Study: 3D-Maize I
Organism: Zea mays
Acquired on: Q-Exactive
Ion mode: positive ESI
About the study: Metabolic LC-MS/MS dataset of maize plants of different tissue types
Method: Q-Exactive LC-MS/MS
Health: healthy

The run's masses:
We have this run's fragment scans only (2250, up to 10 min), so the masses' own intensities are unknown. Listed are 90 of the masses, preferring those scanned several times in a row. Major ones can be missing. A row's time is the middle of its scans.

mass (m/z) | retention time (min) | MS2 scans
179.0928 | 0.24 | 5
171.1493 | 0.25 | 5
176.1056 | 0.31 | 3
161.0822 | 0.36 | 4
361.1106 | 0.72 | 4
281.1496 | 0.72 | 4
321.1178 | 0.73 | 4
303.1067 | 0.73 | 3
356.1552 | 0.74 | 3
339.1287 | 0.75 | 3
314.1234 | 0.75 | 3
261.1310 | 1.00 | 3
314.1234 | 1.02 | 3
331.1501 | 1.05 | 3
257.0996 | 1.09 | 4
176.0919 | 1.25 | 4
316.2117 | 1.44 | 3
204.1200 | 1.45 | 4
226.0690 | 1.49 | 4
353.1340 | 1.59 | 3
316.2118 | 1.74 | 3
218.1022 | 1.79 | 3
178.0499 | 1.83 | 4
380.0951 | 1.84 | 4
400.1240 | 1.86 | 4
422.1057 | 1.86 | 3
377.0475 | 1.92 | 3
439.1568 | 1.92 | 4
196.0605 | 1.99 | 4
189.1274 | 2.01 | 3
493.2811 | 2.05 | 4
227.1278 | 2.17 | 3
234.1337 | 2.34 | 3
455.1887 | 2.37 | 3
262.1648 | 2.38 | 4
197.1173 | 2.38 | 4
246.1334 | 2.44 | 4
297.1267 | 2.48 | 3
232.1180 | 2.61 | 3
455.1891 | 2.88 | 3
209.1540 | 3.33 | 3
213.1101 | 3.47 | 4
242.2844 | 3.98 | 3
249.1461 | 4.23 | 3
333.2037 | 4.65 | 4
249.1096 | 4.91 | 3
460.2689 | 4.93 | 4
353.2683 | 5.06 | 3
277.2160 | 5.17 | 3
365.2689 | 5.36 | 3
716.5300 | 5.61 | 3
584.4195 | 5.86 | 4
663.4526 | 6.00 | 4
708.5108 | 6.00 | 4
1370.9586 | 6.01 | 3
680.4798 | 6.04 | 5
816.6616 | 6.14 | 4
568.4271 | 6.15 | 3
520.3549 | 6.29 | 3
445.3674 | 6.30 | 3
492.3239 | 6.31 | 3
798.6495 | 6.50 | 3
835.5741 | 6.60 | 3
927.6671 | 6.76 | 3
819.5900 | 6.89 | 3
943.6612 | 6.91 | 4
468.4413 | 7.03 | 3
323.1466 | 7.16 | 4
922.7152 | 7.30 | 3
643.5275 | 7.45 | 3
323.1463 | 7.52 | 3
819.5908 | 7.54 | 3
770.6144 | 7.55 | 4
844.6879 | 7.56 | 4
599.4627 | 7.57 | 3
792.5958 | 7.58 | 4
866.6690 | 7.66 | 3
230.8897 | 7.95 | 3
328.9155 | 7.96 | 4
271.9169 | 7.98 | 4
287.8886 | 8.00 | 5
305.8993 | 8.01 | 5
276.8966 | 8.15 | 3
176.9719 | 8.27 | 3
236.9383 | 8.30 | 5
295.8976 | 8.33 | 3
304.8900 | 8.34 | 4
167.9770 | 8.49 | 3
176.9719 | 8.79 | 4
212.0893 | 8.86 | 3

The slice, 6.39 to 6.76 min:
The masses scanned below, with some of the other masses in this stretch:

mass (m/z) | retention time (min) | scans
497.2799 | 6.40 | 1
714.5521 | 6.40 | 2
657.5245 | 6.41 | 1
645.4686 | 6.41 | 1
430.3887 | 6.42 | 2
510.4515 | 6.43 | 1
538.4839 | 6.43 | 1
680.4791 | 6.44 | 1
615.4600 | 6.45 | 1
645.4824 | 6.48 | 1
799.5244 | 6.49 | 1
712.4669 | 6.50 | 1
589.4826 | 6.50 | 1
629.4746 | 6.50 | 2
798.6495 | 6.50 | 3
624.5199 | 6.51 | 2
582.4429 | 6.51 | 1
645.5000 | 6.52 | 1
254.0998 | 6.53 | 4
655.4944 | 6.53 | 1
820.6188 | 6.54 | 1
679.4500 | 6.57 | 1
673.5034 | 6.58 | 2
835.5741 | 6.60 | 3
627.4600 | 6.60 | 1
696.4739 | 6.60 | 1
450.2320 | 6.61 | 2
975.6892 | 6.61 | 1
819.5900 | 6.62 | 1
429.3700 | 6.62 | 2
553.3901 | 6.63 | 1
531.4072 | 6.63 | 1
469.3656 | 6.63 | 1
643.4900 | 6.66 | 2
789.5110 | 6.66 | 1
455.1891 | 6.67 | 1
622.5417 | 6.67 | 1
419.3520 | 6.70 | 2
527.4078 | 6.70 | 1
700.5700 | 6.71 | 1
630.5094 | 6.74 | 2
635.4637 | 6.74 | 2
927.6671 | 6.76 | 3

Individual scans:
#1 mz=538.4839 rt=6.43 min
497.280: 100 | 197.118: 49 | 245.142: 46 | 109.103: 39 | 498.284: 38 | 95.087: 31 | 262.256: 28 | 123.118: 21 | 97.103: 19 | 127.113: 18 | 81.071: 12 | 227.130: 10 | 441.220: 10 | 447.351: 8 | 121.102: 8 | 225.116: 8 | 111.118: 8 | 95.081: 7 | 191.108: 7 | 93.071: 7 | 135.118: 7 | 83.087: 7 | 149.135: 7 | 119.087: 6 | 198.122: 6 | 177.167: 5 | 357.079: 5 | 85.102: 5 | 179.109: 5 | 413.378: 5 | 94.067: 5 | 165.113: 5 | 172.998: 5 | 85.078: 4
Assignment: Tentative composition C33H64NO4+. Some main peaks are unassigned, so the spectrum may be mixed.

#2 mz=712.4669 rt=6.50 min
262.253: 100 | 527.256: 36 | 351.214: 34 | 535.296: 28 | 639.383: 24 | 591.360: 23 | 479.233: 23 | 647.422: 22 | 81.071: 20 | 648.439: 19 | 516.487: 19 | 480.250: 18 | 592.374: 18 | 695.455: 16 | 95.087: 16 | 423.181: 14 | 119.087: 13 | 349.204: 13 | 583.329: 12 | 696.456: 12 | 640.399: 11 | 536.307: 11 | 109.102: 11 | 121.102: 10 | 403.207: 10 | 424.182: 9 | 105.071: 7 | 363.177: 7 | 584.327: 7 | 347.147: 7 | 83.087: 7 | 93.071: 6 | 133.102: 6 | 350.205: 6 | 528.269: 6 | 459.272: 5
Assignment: Fragments with one fitting formula: 121.102 C9H13+, 105.071 C8H9+.

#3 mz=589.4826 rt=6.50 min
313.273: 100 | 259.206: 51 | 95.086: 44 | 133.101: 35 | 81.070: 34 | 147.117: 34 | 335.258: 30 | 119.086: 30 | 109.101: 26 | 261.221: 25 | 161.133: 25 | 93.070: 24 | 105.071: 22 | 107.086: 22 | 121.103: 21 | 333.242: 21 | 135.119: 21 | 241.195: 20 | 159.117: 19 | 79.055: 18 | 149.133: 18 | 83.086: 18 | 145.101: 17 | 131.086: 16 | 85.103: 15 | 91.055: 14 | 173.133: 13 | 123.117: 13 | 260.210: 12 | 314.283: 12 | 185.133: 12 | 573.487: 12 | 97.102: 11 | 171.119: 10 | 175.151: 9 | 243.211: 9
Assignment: C37H65O5+; most likely C37H64O5 as [M+H]+. No structure assigned. Class: Glycerolipids.
Peak formulas, by exact mass:
- 335.258 = C21H35O3+
- 333.242 = C21H33O3+
- 313.273 = C19H37O3+
- 261.221 = C18H29O+
- 259.206 = C18H27O+
- 243.211 = C18H27+
- 241.195 = C18H25+
- 185.133 = C14H17+
- 173.133 = C13H17+
- 161.133 = C12H17+
- 159.117 = C12H15+
- 149.133 = C11H17+
- 147.117 = C11H15+
- 145.101 = C11H13+
- 133.101 = C10H13+
- 131.086 = C10H11+
- 119.086 = C9H11+
- 109.101 = C8H13+
- 107.086 = C8H11+
- 97.102 = C7H13+
- 95.086 = C7H11+
- 93.070 = C7H9+
- 91.055 = C7H7+
- 83.086 = C6H11+
- 81.070 = C6H9+
- 79.055 = C6H7+

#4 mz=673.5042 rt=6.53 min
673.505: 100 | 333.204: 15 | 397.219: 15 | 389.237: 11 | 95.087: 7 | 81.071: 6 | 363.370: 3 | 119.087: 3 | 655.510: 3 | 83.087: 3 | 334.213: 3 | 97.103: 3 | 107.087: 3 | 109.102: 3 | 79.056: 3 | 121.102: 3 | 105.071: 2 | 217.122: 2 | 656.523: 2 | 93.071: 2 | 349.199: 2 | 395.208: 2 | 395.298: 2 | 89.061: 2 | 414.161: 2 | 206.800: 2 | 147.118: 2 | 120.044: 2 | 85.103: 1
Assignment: Tentative composition C41H69O7+. This ion alone may not settle the call.

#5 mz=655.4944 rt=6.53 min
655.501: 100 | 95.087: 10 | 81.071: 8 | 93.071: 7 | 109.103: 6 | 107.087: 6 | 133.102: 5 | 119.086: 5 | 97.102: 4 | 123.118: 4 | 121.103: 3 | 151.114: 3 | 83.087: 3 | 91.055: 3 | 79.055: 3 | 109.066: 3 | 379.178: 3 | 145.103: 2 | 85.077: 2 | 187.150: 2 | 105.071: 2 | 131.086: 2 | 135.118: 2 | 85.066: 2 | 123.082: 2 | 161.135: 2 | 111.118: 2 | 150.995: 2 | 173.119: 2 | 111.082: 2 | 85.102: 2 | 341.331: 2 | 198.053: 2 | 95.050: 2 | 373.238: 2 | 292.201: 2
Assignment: Fragments with one fitting formula: 135.118 C10H15+, 133.102 C10H13+, 131.086 C10H11+, 119.086 C9H11+, 111.118 C8H15+, 85.077 C4H9N2+.

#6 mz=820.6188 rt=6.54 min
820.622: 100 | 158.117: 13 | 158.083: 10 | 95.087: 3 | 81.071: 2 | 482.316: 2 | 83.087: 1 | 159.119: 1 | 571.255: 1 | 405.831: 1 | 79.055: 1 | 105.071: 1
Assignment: Tentative composition C48H87NO7P+. This scan alone may not settle the call.
Peak formulas, by exact mass:
- 820.622 = C48H87NO7P+ (precursor)
- 482.316 = C27H47O5P+•
- 158.117 = C8H16NO2+
- 105.071 = C8H9+
- 83.087 = C6H11+
- 81.071 = C6H9+
- 79.055 = C6H7+

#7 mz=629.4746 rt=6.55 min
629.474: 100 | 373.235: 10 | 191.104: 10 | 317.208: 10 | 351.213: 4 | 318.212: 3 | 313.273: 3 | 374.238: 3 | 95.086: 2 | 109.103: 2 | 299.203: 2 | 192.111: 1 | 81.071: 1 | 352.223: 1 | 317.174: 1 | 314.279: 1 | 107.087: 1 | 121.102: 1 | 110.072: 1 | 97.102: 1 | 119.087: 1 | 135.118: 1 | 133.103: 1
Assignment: Tentative composition C37H66NaO6+.
Peak formulas, by exact mass:
- 629.474 = C37H66NaO6+ (precursor)
- 373.235 = C21H34NaO4+
- 317.208 = C18H30NaO3+
- 317.174 = C17H26NaO4+
- 191.104 = C10H16NaO2+
- 135.118 = C10H15+
- 121.102 = C9H13+
- 119.087 = C9H11+
- 107.087 = C8H11+
- 95.086 = C7H11+

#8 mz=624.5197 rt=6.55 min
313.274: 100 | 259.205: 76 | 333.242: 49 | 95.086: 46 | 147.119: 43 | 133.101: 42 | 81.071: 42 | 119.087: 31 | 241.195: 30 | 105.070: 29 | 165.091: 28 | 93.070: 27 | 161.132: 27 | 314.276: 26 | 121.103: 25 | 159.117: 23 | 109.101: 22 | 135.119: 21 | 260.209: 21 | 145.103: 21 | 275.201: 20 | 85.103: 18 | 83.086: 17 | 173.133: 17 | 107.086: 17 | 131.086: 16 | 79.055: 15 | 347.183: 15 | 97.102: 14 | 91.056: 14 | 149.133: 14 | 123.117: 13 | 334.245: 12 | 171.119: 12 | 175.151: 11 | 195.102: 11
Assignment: Tentative composition C37H70NO6+.
Peak formulas, by exact mass:
- 333.242 = C21H33O3+
- 313.274 = C19H37O3+
- 275.201 = C18H27O2+
- 259.205 = C18H27O+
- 241.195 = C18H25+
- 195.102 = C11H15O3+
- 173.133 = C13H17+
- 165.091 = C10H13O2+
- 161.132 = C12H17+
- 159.117 = C12H15+
- 149.133 = C11H17+
- 133.101 = C10H13+
- 131.086 = C10H11+
- 109.101 = C8H13+
- 107.086 = C8H11+
- 105.070 = C8H9+
- 97.102 = C7H13+
- 95.086 = C7H11+
- 93.070 = C7H9+
- 83.086 = C6H11+
- 81.071 = C6H9+
- 79.055 = C6H7+

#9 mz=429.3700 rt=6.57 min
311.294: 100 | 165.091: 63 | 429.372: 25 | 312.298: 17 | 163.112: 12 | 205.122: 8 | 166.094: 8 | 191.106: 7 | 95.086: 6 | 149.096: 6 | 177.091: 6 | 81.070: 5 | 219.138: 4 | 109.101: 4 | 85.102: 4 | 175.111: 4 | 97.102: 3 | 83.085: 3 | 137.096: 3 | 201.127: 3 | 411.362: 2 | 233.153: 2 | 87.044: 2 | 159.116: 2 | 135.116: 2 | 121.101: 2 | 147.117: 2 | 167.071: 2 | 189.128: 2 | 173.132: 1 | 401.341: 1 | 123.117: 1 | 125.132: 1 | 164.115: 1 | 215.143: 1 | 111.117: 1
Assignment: Fragments with one fitting formula: 149.096 C10H13O+, 95.086 C7H11+, 81.070 C6H9+. Candidate ion formulas, none certain: C24H49N2O4+ 0.47; C27H50NaO2+ 0.09.

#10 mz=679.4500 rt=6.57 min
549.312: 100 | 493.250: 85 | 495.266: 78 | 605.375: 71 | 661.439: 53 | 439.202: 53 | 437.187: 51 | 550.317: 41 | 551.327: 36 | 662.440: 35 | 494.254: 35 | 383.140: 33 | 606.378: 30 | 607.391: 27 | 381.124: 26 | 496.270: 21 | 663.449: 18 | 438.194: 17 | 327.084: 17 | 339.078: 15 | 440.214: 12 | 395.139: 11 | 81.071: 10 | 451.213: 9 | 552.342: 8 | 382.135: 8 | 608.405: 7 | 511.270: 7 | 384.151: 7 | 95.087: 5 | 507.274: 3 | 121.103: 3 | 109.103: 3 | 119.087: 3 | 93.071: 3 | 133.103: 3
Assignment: Tentative composition C42H64O5P+. This scan alone may not settle the call.
Peak formulas, by exact mass:
- 661.439 = C42H62O4P+ loss of H2O
- 607.391 = C38H56O4P+ loss of C4H8O
- 605.375 = C38H54O4P+ loss of C4H10O
- 549.312 = C34H46O4P+
- 495.266 = C30H40O4P+
- 493.250 = C30H38O4P+
- 440.214 = C26H33O4P+•
- 437.187 = C26H30O4P+
- 383.140 = C22H24O4P+
- 381.124 = C22H22O4P+
- 339.078 = C19H16O4P+
- 95.087 = C7H11+

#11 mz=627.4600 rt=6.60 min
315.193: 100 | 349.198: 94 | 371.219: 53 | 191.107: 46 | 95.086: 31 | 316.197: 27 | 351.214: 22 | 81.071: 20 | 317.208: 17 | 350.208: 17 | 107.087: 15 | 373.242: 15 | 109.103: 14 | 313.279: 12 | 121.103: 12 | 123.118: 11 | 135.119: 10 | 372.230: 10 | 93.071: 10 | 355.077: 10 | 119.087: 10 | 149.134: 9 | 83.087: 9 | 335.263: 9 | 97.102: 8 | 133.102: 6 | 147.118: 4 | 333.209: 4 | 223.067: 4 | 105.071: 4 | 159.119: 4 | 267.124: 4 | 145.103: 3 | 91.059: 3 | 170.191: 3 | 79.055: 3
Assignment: C37H64NaO6+; most likely C37H64O6 as [M+Na]+. No structure assigned.
Peak formulas, by exact mass:
- 371.219 = C21H32NaO4+
- 351.214 = C18H32NaO5+
- 349.198 = C18H30NaO5+
- 317.208 = C18H30NaO3+
- 315.193 = C18H28NaO3+
- 191.107 = C12H15O2+
- 133.102 = C10H13+
- 105.071 = C8H9+
- 97.102 = C7H13+
- 95.086 = C7H11+

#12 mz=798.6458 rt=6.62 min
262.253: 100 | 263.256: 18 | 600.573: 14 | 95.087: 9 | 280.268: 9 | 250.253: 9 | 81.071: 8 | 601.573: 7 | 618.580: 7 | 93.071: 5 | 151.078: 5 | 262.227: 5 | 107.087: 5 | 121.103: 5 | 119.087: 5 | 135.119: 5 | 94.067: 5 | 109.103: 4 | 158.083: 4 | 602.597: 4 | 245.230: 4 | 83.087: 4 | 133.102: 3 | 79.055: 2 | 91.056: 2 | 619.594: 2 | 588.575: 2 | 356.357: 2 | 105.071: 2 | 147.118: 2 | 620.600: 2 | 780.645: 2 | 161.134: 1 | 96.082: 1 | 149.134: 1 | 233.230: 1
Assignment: Tentatively the lipid HexCer 40:2;O3 (C46H87NO9, [M+H]+). This scan alone may not settle the call.
Peak formulas, by exact mass:
- 601.573 = C44H73+
- 600.573 = C40H74NO2+
- 262.253 = C18H32N+
- 250.253 = C17H32N+

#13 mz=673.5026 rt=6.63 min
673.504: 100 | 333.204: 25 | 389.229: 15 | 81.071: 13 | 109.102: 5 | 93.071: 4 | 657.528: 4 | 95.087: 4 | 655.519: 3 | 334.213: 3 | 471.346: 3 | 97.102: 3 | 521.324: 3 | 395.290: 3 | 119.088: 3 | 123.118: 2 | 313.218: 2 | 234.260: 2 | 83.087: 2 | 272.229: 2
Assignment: Tentative composition C39H70NaO7+. This scan alone may not settle the call.
Peak formulas, by exact mass:
- 673.504 = C39H70NaO7+ (precursor)
- 471.346 = C28H48NaO4+
- 389.229 = C21H34NaO5+
- 333.204 = C18H30NaO4+
- 313.218 = C21H29O2+
- 109.102 = C8H13+
- 97.102 = C7H13+
- 95.087 = C7H11+
- 93.071 = C7H9+

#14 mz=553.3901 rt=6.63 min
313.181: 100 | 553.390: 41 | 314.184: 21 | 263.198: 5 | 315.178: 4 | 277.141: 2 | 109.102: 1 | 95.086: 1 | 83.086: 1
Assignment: C30H58NaO5S+; most likely C30H58O5S as [M+Na]+. No structure assigned.
Peak formulas, by exact mass:
- 553.390 = C30H58NaO5S+ (precursor)
- 313.181 = C15H30NaO3S+
- 263.198 = C15H28NaO2+
Chance of each structure for C30H58O5S [M+Na]+:
- Didodecyl 3,3'-sulphinylbispropionate, CCCCCCCCCCCCOC(=O)CC[S+]([O-])CCC(=O)OCCCCCCCCCCCC 37%
- not listed 63%

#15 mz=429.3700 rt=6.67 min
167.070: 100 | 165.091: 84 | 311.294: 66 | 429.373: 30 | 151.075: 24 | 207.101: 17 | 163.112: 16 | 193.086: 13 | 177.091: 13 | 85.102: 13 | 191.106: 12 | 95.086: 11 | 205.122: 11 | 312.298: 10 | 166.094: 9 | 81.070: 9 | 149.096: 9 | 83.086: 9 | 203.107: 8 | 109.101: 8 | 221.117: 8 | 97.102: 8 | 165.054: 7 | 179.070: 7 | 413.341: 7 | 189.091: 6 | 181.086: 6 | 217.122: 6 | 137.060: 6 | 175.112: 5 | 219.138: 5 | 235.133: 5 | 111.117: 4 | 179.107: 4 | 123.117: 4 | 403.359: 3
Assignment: Tentative composition C29H49O2+.
Peak formulas, by exact mass:
- 429.373 = C29H49O2+ (precursor)
- 413.341 = C28H45O2+ loss of CH4
- 311.294 = C20H39O2+
- 219.138 = C14H19O2+
- 217.122 = C14H17O2+
- 205.122 = C13H17O2+
- 203.107 = C13H15O2+
- 191.106 = C12H15O2+
- 189.091 = C12H13O2+
- 177.091 = C11H13O2+
- 175.112 = C12H15O+
- 165.091 = C10H13O2+
- 163.112 = C11H15O+
- 151.075 = C9H11O2+
- 149.096 = C10H13O+
- 137.060 = C8H9O2+
- 111.117 = C8H15+
- 109.101 = C8H13+
- 97.102 = C7H13+
- 95.086 = C7H11+
- 85.102 = C6H13+
- 83.086 = C6H11+
- 81.070 = C6H9+

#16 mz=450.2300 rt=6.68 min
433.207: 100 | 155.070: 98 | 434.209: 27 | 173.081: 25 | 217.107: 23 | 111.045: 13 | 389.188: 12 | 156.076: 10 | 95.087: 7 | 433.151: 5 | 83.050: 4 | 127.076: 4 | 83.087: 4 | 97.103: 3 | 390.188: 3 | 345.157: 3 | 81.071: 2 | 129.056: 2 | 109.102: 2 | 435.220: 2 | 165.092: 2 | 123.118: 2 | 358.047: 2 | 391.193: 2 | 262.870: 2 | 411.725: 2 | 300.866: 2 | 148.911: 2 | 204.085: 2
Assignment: Fragments with one fitting formula: 111.045 C6H7O2+. Candidate ion formulas, none certain: C24H36NO5S+ 0.31.

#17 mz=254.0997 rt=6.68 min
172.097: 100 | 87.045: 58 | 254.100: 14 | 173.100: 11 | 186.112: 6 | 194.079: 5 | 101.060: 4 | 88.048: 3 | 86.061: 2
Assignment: Tentatively 2-[acetyl(2-acetyloxyethyl)amino]ethyl acetate, CC(=O)OCCN(CCOC(C)=O)C(C)=O (C10H17NO5, [M+Na]+). Class: Carboxylic acids and derivatives.
Peak formulas, by exact mass:
- 254.100 = C10H17NNaO5+ (precursor)
- 194.079 = C8H13NNaO3+ loss of C2H4O2
- 186.112 = C9H16NO3+ loss of CHNaO2
- 172.097 = C8H14NO3+ loss of C2H3NaO2
- 101.060 = C5H9O2+
- 87.045 = C4H7O2+
Chance of each structure for C10H17NO5 [M+Na]+:
- 2-[acetyl(2-acetyloxyethyl)amino]ethyl acetate, CC(=O)OCCN(CCOC(C)=O)C(C)=O 65%
- not listed 35%

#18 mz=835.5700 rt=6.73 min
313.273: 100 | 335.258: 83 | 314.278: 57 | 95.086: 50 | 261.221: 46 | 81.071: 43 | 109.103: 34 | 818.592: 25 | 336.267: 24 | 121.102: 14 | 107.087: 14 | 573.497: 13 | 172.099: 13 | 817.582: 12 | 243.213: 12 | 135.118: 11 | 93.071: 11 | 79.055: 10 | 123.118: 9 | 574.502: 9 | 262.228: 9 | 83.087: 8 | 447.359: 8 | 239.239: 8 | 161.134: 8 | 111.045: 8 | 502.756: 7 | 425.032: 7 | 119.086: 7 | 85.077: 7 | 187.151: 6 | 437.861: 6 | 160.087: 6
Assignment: Fragments with one fitting formula: 160.087 C9H10N3+, 119.086 C9H11+, 95.086 C7H11+, 93.071 C7H9+, 81.071 C6H9+.

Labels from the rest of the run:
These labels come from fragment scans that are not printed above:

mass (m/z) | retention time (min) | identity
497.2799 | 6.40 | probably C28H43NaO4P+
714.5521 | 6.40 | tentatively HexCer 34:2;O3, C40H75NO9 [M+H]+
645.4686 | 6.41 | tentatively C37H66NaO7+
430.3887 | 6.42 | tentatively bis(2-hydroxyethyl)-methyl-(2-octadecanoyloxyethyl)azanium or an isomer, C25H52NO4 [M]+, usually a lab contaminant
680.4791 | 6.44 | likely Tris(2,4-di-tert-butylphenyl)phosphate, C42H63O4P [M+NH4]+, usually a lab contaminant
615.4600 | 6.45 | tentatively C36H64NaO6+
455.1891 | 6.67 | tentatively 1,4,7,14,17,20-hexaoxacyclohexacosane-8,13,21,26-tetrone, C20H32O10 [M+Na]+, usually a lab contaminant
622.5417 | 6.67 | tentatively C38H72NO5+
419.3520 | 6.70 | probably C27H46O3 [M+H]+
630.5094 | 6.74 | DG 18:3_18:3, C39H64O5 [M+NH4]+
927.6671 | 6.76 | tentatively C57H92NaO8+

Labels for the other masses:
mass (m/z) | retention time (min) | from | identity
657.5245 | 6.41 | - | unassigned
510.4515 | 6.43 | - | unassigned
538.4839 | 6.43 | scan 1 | tentatively C33H64NO4+ (the spectrum may be mixed)
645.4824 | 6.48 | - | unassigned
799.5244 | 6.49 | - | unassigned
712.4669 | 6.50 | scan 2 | unassigned
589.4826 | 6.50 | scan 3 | probably C37H64O5 [M+H]+
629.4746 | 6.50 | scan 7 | tentatively C37H66NaO6+
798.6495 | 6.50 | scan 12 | tentatively HexCer 40:2;O3, C46H87NO9 [M+H]+
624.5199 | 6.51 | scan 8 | tentatively C37H70NO6+
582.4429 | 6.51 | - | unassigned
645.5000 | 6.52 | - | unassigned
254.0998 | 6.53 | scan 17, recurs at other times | tentatively 2-[acetyl(2-acetyloxyethyl)amino]ethyl acetate, C10H17NO5 [M+Na]+, usually a lab contaminant (perhaps background, or a peak's tail)
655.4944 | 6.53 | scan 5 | unassigned
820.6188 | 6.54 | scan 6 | tentatively C48H87NO7P+
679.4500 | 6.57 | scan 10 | tentatively C42H64O5P+
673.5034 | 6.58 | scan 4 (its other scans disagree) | tentatively C41H69O7+
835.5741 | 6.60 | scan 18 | unassigned
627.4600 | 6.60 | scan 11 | probably C37H64O6 [M+Na]+
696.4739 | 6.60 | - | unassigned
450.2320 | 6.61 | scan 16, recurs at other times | unassigned (perhaps background, or a peak's tail)
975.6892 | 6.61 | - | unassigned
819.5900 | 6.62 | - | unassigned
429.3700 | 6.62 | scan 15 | tentatively C29H49O2+
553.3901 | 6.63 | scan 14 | probably C30H58O5S [M+Na]+
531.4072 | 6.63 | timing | probably [M+H]+ of the molecule that gives 553.3901 (C30H58O5S)
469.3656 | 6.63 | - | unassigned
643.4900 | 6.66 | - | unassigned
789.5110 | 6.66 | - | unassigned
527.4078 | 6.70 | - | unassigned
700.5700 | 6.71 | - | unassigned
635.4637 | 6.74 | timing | probably [M+Na]+ of the molecule that gives 630.5094 (DG 18:3_18:3)

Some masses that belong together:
- At 6.63 min, 2 masses probably come from one molecule, C30H58O5S: 553.3901 [M+Na]+ and 531.4072 [M+H]+.
- At 6.74 min, 2 masses probably come from one molecule, DG 18:3_18:3 (C39H64O5): 630.5094 [M+NH4]+ and 635.4637 [M+Na]+.